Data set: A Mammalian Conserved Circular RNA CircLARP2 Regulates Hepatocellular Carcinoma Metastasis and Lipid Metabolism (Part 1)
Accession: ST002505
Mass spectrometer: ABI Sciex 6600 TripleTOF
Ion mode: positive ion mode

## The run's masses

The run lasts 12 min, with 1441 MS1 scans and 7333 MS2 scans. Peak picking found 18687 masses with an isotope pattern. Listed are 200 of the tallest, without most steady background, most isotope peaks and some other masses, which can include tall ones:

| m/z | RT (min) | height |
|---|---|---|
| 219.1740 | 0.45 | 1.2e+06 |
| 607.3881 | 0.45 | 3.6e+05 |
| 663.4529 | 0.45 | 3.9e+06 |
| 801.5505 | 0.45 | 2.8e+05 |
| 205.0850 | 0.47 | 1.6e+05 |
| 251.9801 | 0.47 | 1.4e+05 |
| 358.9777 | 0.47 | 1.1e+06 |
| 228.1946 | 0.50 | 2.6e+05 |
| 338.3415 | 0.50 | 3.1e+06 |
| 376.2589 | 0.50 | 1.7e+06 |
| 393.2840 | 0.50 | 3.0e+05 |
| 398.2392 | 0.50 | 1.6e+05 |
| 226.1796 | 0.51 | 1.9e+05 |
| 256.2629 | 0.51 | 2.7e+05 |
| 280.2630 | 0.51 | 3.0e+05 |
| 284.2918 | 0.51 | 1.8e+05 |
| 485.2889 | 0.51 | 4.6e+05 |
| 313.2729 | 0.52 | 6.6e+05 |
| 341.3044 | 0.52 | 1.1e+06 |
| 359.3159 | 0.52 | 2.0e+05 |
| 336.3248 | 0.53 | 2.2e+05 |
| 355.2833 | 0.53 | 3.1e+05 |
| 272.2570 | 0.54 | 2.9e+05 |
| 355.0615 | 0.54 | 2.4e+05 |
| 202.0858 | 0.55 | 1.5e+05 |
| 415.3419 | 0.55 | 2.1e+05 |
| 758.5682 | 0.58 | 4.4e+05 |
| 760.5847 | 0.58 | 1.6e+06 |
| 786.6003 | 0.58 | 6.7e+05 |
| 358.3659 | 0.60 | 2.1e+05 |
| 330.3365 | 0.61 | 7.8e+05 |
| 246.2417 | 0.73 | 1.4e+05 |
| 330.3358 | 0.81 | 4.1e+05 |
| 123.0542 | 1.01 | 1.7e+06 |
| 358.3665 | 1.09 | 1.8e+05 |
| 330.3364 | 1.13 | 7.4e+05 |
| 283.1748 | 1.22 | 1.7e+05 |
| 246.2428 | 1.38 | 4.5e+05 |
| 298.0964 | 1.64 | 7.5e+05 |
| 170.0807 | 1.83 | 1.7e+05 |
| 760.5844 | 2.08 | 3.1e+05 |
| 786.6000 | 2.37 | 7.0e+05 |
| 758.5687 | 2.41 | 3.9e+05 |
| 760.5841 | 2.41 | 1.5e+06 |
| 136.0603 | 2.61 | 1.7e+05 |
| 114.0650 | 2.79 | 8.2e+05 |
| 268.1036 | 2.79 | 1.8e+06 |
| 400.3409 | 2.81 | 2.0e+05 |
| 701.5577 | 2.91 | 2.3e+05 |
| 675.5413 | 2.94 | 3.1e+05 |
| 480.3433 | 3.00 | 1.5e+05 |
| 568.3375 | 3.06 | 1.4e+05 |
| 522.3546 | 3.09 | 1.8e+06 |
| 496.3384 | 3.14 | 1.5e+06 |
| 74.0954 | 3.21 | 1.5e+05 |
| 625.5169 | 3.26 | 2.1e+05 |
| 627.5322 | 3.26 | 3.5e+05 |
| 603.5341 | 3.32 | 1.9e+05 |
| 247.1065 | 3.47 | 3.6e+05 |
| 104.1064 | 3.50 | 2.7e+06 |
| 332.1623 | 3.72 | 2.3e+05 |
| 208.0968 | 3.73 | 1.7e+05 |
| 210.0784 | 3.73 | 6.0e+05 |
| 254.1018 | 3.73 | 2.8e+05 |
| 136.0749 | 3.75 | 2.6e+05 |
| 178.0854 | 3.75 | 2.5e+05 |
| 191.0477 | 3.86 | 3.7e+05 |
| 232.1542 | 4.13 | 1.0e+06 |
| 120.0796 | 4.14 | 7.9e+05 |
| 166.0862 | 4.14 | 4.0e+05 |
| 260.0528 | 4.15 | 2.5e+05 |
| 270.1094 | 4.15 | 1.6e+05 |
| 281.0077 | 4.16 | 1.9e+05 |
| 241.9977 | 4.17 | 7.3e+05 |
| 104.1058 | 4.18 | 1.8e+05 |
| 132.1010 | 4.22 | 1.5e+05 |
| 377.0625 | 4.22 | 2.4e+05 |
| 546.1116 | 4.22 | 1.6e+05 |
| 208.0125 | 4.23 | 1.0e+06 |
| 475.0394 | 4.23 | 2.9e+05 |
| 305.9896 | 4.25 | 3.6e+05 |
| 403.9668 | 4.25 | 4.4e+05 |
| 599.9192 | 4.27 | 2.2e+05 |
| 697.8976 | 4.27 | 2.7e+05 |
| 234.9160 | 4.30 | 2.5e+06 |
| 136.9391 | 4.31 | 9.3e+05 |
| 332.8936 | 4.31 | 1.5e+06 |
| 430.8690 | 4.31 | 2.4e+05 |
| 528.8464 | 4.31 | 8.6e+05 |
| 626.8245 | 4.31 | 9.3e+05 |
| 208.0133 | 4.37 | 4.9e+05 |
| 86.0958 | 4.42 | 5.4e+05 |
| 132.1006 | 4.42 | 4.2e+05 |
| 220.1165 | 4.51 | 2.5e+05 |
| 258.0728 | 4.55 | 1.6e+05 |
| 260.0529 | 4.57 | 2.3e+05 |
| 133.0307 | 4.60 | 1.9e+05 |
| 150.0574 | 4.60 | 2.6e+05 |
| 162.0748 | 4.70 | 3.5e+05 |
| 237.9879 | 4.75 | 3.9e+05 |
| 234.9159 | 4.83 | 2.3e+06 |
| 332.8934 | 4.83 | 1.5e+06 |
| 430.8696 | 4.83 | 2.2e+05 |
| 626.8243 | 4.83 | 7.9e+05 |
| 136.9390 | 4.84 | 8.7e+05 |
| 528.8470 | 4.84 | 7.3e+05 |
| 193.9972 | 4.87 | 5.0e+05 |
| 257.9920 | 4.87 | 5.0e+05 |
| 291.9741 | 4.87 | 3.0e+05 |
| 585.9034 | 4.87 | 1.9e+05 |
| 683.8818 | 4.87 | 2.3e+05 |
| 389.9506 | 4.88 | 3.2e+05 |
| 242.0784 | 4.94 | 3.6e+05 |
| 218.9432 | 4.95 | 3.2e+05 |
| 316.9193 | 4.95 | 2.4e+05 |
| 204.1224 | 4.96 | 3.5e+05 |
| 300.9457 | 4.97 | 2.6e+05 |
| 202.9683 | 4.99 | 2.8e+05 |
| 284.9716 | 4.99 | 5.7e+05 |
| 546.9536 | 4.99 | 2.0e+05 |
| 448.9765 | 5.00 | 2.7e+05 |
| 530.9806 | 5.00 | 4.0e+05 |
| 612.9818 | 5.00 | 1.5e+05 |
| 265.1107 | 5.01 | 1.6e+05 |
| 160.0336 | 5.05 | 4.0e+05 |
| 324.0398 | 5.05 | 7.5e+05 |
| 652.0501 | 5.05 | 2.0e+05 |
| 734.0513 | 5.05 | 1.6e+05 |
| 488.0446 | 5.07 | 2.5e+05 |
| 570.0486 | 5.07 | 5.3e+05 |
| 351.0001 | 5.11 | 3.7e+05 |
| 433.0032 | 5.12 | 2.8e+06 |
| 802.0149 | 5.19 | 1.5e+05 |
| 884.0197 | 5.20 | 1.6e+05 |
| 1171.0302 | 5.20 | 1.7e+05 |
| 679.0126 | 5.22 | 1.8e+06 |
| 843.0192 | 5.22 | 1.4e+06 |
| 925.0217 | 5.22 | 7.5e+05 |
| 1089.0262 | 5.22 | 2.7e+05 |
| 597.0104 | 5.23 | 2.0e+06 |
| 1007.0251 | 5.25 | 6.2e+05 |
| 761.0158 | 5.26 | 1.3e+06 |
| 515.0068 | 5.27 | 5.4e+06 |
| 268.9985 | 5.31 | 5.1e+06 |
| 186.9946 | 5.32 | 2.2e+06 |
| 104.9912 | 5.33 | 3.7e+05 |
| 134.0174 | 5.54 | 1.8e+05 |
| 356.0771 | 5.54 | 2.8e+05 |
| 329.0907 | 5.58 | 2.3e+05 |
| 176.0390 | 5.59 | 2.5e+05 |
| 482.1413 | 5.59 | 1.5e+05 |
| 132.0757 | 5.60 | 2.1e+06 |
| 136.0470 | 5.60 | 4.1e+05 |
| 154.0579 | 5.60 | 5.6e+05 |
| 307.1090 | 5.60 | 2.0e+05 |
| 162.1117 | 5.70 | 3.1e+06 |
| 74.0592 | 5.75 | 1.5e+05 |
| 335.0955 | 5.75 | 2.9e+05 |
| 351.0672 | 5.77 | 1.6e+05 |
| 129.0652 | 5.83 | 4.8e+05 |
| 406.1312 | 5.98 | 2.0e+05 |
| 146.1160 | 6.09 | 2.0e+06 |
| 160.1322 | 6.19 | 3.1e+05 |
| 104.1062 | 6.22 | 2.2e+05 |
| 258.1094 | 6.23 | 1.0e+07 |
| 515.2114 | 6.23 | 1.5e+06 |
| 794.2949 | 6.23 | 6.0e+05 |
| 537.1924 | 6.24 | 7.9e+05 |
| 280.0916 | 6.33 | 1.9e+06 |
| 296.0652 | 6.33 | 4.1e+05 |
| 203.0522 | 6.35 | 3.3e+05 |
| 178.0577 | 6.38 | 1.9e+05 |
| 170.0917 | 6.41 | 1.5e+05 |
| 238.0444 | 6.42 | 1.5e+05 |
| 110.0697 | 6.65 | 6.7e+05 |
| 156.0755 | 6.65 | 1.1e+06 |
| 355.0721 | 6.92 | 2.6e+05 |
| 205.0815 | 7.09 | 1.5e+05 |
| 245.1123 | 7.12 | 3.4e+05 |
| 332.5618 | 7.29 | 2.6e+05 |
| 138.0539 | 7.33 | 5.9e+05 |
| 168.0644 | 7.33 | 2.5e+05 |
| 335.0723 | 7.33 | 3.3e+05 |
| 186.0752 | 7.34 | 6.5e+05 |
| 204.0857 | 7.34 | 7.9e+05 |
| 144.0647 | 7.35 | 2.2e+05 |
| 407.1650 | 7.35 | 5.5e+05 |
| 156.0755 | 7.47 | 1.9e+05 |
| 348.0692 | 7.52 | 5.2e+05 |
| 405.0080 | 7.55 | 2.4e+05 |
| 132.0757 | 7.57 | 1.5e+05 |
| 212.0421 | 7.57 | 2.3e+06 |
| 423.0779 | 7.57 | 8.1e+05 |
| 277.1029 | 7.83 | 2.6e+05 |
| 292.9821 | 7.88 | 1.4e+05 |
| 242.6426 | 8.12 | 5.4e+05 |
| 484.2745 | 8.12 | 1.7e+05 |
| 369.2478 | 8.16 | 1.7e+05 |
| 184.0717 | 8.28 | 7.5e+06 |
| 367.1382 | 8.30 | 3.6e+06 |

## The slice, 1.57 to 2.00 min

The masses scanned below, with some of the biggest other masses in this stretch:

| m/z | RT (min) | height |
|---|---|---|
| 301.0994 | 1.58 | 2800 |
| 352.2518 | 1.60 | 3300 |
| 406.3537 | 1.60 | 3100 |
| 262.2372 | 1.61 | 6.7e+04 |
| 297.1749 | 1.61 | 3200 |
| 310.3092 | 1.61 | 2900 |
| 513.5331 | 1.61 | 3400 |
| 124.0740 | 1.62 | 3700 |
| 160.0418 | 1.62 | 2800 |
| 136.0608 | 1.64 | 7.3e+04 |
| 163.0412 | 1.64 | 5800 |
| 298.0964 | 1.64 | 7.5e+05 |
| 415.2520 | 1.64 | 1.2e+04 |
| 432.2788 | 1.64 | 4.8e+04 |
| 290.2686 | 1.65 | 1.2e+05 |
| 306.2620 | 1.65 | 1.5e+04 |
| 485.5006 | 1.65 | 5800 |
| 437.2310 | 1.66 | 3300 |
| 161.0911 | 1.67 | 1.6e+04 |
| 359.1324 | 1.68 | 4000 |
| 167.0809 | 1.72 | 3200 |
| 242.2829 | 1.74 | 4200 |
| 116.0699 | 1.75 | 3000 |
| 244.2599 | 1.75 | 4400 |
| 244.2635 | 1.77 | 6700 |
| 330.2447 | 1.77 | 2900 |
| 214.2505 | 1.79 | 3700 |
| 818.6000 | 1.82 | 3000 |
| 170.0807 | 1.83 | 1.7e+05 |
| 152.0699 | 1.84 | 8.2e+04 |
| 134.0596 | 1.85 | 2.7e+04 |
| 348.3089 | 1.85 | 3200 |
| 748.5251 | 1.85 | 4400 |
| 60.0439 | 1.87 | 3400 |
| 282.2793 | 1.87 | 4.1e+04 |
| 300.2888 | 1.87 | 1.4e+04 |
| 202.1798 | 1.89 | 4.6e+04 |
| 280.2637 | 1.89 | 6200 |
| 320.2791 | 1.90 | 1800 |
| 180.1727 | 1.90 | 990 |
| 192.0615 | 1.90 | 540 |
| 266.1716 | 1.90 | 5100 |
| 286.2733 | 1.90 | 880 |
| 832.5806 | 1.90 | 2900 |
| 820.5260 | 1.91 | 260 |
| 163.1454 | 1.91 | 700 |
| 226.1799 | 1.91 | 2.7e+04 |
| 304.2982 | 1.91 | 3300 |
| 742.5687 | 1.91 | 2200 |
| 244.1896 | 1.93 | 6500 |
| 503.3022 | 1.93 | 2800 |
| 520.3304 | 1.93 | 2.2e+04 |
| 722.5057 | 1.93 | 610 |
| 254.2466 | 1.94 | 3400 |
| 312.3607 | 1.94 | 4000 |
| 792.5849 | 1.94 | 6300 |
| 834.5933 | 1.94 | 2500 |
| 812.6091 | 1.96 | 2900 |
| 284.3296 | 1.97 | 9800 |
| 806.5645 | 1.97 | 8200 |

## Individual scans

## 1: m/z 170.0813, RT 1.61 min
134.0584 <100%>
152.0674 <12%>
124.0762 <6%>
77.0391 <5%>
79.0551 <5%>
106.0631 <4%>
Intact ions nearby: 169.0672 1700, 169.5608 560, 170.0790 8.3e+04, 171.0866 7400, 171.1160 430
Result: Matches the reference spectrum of pyridoxine. Formula C8H11NO3, ion [M+H]+, structure Cc1ncc(CO)c(CO)c1O. Regioisomers cannot be ruled out by MS2.
Fragment ions:
- 77.0391: C6H5+ (C2H7NO3 lost)
- 79.0551: C6H7+ (C2H5NO3 lost)
- 124.0762: C7H10NO+ (CH2O2 lost)
- 134.0584: C8H8NO+ (2 H2O lost)

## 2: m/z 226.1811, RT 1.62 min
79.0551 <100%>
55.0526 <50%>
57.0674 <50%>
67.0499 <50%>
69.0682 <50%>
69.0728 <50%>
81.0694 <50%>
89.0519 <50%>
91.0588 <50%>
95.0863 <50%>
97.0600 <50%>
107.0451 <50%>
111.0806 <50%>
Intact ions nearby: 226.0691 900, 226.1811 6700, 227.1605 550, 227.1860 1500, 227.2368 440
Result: Ion formula probably C13H24NO2+. This scan alone may not settle the call. Much of the strong signal is not assigned to this ion.

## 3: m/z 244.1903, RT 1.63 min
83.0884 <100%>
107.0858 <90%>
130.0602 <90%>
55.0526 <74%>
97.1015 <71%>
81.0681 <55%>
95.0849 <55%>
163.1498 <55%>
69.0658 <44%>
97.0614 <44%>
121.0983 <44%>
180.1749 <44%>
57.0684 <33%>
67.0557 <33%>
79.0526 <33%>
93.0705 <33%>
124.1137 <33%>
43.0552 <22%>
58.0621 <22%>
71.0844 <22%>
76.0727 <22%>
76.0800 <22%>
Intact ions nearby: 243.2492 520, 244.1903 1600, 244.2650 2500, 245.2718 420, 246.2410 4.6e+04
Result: The ion is C13H26NO3+. Much of the strong signal is not assigned to this ion. The spectrum may be mixed.

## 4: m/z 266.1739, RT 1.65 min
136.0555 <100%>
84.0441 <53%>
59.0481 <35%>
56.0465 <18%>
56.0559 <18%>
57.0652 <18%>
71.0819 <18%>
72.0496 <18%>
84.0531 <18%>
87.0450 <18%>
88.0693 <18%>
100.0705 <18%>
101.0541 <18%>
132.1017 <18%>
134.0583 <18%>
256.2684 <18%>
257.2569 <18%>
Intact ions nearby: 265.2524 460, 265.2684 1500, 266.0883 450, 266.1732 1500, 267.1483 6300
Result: Ion formula probably C13H25NNaO3+. This ion alone may not settle the call. Much of the strong signal is not assigned to this ion.

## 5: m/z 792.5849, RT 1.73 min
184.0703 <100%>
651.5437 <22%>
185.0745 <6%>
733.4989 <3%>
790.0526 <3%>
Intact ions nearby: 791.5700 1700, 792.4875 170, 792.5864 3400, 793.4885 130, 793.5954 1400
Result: Ion formula probably C46H83NO7P+.

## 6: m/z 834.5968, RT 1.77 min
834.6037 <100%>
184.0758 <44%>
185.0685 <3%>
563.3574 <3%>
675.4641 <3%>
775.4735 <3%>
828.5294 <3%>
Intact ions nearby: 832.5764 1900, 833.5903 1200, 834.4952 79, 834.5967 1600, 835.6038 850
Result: C48H85NO8P+; most likely C48H84NO8P as [M+H]+. No structure assigned. (p = 0.80).
Fragment ions:
- 184.0758: C12H10NO+
- 834.6037: C48H85NO8P+ precursor

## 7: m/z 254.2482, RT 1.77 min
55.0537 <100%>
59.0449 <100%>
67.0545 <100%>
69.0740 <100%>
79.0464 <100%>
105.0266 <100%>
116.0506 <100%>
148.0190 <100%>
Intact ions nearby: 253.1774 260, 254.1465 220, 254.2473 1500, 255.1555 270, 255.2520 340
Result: Ion formula probably C16H32NO+. This scan alone may not settle the call.

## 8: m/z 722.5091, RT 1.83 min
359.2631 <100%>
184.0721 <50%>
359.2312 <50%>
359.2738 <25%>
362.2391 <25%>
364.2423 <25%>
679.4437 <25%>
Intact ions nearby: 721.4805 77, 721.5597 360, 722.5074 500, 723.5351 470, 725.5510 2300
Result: Ion formula probably C41H73NO7P+. (p = 0.59).
Fragment ions:
- 184.0721: C5H15NO4P+
- 359.2312: C19H36O4P+

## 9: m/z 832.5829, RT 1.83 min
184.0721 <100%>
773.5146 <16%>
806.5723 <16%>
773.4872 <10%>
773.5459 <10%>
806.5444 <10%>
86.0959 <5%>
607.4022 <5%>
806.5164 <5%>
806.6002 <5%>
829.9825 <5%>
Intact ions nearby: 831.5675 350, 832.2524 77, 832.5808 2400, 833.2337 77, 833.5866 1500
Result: C48H83NO8P+; most likely C48H82NO8P as [M+H]+. No structure assigned. (p = 0.80).
Fragment ions:
- 86.0959: C5H12N+
- 184.0721: C5H15NO4P+
- 773.5146: C45H74O8P+ (C3H9N lost)
- 773.5459: C46H78O7P+ (C2H5NO lost)
- 806.5723: C46H81NO8P+ (C2H2 lost)

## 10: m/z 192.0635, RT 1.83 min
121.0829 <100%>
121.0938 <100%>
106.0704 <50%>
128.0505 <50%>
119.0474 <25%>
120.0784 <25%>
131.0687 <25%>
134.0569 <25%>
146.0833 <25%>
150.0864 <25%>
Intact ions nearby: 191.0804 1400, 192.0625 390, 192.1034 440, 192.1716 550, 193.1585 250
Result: This mass peaks at the same time as that of scan 1, and the two masses fit one molecule, C8H11NO3, as [M+H]+ there and [M+Na]+ here. So this ion is probably C8H11NNaO3+.

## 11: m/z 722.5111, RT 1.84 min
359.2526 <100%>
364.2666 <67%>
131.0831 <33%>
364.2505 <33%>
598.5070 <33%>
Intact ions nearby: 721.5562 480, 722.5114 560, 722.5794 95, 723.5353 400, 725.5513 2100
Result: The ion is C41H73NO7P+. (p = 0.96). Class: Glycerophospholipids.
Fragment ions:
- 364.2505: C21H34NO4+

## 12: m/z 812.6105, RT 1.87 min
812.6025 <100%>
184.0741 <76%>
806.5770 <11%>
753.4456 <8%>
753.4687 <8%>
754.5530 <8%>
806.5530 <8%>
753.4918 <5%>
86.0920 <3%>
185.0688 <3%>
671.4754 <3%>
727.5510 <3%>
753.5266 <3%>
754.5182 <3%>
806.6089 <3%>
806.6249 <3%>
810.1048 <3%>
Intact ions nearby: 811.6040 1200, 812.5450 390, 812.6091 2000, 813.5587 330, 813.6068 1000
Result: Level 3: PC 38:3 | C46H86NO8P | [M+H]+.

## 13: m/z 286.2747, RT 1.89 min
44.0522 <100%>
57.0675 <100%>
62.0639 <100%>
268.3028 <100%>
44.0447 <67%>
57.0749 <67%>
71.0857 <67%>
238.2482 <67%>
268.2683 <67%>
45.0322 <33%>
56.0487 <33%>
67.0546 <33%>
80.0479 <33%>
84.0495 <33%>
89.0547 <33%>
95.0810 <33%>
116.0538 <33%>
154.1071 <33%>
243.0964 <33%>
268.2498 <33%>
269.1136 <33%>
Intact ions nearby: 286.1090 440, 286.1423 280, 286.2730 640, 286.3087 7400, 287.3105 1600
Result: C17H36NO2+; most likely C17H35NO2 as [M+H]+. No structure assigned. The spectrum may be mixed.

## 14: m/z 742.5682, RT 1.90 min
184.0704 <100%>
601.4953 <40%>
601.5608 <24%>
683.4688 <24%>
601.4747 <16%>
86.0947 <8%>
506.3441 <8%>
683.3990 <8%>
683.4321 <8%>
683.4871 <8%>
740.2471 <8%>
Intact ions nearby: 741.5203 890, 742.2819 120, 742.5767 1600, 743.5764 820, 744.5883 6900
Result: Ion formula probably C42H81NO7P+. This scan alone may not settle the call.

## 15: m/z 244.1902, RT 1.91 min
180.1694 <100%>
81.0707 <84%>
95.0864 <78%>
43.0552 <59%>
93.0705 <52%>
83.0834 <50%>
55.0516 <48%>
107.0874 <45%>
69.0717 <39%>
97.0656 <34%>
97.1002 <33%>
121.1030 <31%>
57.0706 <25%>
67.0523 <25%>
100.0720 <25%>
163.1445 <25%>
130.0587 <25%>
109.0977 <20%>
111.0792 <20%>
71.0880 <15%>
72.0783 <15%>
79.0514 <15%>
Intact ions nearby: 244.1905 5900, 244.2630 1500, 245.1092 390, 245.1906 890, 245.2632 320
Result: The ion is C13H26NO3+. This scan alone may not settle the call. Much of the strong signal is not assigned to this ion.

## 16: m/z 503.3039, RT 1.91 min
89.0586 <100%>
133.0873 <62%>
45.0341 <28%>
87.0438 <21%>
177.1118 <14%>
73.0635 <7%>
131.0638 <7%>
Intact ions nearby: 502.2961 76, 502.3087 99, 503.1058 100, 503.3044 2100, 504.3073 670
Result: [M+H]+ of C22H46O12, probably undecaethylene glycol, OCCOCCOCCOCCOCCOCCOCCOCCOCCOCCOCCO. (p = 0.85).
Chance of each structure for C22H46O12 [M+H]+:
- undecaethylene glycol, OCCOCCOCCOCCOCCOCCOCCOCCOCCOCCOCCO (0.85)
- something else (0.15)
Fragment ions:
- 45.0341: C2H5O+
- 73.0635: C4H9O+
- 87.0438: C4H7O2+
- 89.0586: C4H9O2+ (*CCOCCO)
- 177.1118: C8H17O4+ (*CCOCCOCCOCCO)

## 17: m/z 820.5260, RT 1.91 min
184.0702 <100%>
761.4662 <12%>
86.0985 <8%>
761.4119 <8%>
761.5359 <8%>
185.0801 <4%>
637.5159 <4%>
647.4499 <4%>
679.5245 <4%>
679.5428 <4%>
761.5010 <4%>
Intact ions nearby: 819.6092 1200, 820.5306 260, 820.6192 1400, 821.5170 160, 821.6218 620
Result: Ion formula probably C44H80KNO8P+. This ion alone may not settle the call. The spectrum may be mixed.

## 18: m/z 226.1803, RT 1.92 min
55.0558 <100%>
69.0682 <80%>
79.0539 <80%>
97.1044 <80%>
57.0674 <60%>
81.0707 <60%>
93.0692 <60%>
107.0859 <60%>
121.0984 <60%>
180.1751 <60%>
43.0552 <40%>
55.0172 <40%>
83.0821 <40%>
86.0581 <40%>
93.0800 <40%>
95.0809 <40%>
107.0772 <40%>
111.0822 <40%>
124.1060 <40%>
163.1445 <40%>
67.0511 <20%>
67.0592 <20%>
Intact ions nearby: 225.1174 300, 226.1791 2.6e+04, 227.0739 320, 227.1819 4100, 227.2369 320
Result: The ion is C13H24NO2+. Much of the strong signal is not assigned to this ion.

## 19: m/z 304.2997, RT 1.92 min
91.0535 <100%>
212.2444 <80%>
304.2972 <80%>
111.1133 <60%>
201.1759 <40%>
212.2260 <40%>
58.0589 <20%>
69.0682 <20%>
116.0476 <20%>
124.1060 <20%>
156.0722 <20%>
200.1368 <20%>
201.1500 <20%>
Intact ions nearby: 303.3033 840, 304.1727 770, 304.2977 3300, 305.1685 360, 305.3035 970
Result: The ion is C21H38N+. This scan alone may not settle the call. Much of the strong signal is not assigned to this ion.

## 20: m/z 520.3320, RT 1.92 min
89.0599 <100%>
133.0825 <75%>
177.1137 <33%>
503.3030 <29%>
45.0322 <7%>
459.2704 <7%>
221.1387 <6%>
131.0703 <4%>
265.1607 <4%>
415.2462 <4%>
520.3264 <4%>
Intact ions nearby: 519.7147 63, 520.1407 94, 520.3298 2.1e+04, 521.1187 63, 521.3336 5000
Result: Comes out with scan 16, and together they fit one molecule, C22H46O12, as [M+H]+ there and [M+NH4]+ here. That would make the ion C22H50NO12+.
Fragment ions:
- 45.0322: C2H5O+
- 89.0599: C4H9O2+
- 131.0703: C6H11O3+
- 221.1387: C10H21O5+
- 265.1607: C19H21O+
- 503.3030: C22H47O12+ (NH3 lost)
- 520.3264: C22H50NO12+ precursor

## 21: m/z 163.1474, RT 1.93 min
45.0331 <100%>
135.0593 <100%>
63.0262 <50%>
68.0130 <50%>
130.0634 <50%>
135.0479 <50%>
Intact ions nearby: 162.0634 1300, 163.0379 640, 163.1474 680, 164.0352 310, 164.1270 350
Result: Ion formula probably C12H19+. This ion alone may not settle the call. Much of the strong signal is not assigned to this ion. The spectrum may be mixed.

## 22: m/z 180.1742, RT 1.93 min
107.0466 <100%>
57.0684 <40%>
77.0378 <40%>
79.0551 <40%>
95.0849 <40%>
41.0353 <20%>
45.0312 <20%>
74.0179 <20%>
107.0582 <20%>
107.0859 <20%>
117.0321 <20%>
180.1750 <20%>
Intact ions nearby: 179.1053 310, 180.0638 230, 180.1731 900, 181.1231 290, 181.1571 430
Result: Ion formula probably C12H22N+.

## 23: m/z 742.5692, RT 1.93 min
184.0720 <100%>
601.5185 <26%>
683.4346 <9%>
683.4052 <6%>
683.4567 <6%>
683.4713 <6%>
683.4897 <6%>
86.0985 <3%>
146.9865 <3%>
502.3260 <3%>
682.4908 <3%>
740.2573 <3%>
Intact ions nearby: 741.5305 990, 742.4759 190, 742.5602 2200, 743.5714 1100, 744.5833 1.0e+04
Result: C42H81NO7P+; most likely C42H80NO7P as [M+H]+. No structure assigned. (p = 0.85).
Fragment ions:
- 184.0720: C5H15NO4P+
- 601.5185: C39H69O4+

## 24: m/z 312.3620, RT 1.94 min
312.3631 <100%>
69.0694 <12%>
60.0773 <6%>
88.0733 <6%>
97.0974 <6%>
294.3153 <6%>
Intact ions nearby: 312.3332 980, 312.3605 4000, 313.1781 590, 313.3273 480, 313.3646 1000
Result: Ion formula probably C21H46N+. This scan alone may not settle the call.

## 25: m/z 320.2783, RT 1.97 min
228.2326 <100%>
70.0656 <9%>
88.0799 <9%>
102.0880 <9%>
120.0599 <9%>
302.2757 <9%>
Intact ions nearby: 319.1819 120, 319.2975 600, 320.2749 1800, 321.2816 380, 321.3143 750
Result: Ranked ion formulas (unconfirmed): C17H38NO4+, score 0.47. Small ions: 70.0656 C4H8N+.

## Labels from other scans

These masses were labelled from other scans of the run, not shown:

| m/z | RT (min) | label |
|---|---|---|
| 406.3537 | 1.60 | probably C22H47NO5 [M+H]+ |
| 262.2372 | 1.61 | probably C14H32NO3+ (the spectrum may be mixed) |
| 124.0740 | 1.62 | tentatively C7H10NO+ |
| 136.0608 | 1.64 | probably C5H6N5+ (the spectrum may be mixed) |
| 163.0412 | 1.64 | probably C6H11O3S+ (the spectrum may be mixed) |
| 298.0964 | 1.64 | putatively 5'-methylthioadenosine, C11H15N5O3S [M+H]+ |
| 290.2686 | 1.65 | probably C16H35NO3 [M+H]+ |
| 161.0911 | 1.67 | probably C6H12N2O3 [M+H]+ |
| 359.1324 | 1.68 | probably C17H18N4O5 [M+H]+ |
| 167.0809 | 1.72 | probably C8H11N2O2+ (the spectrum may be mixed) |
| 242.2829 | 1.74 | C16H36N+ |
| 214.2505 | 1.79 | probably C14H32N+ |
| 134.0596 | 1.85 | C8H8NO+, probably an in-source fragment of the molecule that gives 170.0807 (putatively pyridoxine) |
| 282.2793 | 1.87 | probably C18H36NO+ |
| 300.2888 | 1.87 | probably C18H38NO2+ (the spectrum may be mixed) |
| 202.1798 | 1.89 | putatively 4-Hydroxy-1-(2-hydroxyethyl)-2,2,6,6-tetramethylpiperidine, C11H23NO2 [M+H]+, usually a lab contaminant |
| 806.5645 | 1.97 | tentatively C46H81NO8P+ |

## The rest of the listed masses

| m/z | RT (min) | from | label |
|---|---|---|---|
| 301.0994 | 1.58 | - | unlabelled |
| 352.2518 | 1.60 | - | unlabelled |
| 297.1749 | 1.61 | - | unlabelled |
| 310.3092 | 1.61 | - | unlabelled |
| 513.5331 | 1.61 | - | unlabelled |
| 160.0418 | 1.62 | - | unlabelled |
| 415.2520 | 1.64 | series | likely a PEG-type polymer or detergent, in a series with steps of C2H4O |
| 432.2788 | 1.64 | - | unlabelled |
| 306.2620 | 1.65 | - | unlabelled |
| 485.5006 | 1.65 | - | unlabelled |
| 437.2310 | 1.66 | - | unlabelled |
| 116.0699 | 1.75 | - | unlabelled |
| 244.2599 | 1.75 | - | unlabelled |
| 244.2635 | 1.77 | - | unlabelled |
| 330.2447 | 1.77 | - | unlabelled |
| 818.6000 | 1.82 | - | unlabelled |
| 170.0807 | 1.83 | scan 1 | putatively pyridoxine, C8H11NO3 [M+H]+ |
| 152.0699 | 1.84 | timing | probably [M+H-H2O]+ of the molecule that gives 170.0807 (putatively pyridoxine) |
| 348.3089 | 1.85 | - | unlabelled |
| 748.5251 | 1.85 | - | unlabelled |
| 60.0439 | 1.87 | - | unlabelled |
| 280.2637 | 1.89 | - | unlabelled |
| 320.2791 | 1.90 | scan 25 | unlabelled |
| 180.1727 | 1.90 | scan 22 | tentatively C12H22N+ |
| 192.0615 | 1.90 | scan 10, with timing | probably [M+Na]+ of the molecule that gives 170.0807 (putatively pyridoxine) |
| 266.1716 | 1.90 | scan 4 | tentatively C13H25NNaO3+ (the spectrum may be mixed) |
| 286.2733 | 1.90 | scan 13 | probably C17H35NO2 [M+H]+ (the spectrum may be mixed) |
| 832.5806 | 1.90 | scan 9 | probably C48H82NO8P [M+H]+ |
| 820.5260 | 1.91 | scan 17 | tentatively C44H80KNO8P+ (the spectrum may be mixed) |
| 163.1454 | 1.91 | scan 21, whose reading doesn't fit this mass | unlabelled |
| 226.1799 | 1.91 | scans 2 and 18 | tentatively C13H24NO2+ (the spectrum may be mixed) |
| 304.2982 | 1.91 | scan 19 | probably C21H38N+ (the spectrum may be mixed) |
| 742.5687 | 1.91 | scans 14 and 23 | probably C42H80NO7P [M+H]+ |
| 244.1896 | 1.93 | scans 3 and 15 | probably C13H26NO3+ (the spectrum may be mixed) |
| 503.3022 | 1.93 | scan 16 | likely undecaethylene glycol, C22H46O12 [M+H]+, usually a lab contaminant |
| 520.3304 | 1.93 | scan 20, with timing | probably [M+NH4]+ of the molecule that gives 503.3022 (likely undecaethylene glycol), usually a lab contaminant |
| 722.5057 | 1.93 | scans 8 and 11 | tentatively C41H73NO7P+ |
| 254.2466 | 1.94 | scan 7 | tentatively C16H32NO+ |
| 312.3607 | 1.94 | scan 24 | tentatively C21H46N+ |
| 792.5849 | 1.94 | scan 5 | tentatively C46H83NO7P+ |
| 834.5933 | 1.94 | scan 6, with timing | probably C48H84NO8P [M+H]+, though it may just be [M+Na]+ of the molecule that gives 812.6091 (PC 38:3) |
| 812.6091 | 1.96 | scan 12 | PC 38:3, C46H86NO8P [M+H]+ |
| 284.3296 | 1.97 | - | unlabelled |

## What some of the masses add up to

- At 1.83 min, 4 masses probably come from one molecule, putatively pyridoxine (C8H11NO3): 170.0807 [M+H]+, 192.0615 [M+Na]+, 152.0699 [M+H-H2O]+ and 134.0596 fragment.
- At 1.93 min, 2 masses probably come from one molecule, likely undecaethylene glycol (C22H46O12), usually a lab contaminant: 503.3022 [M+H]+ and 520.3304 [M+NH4]+.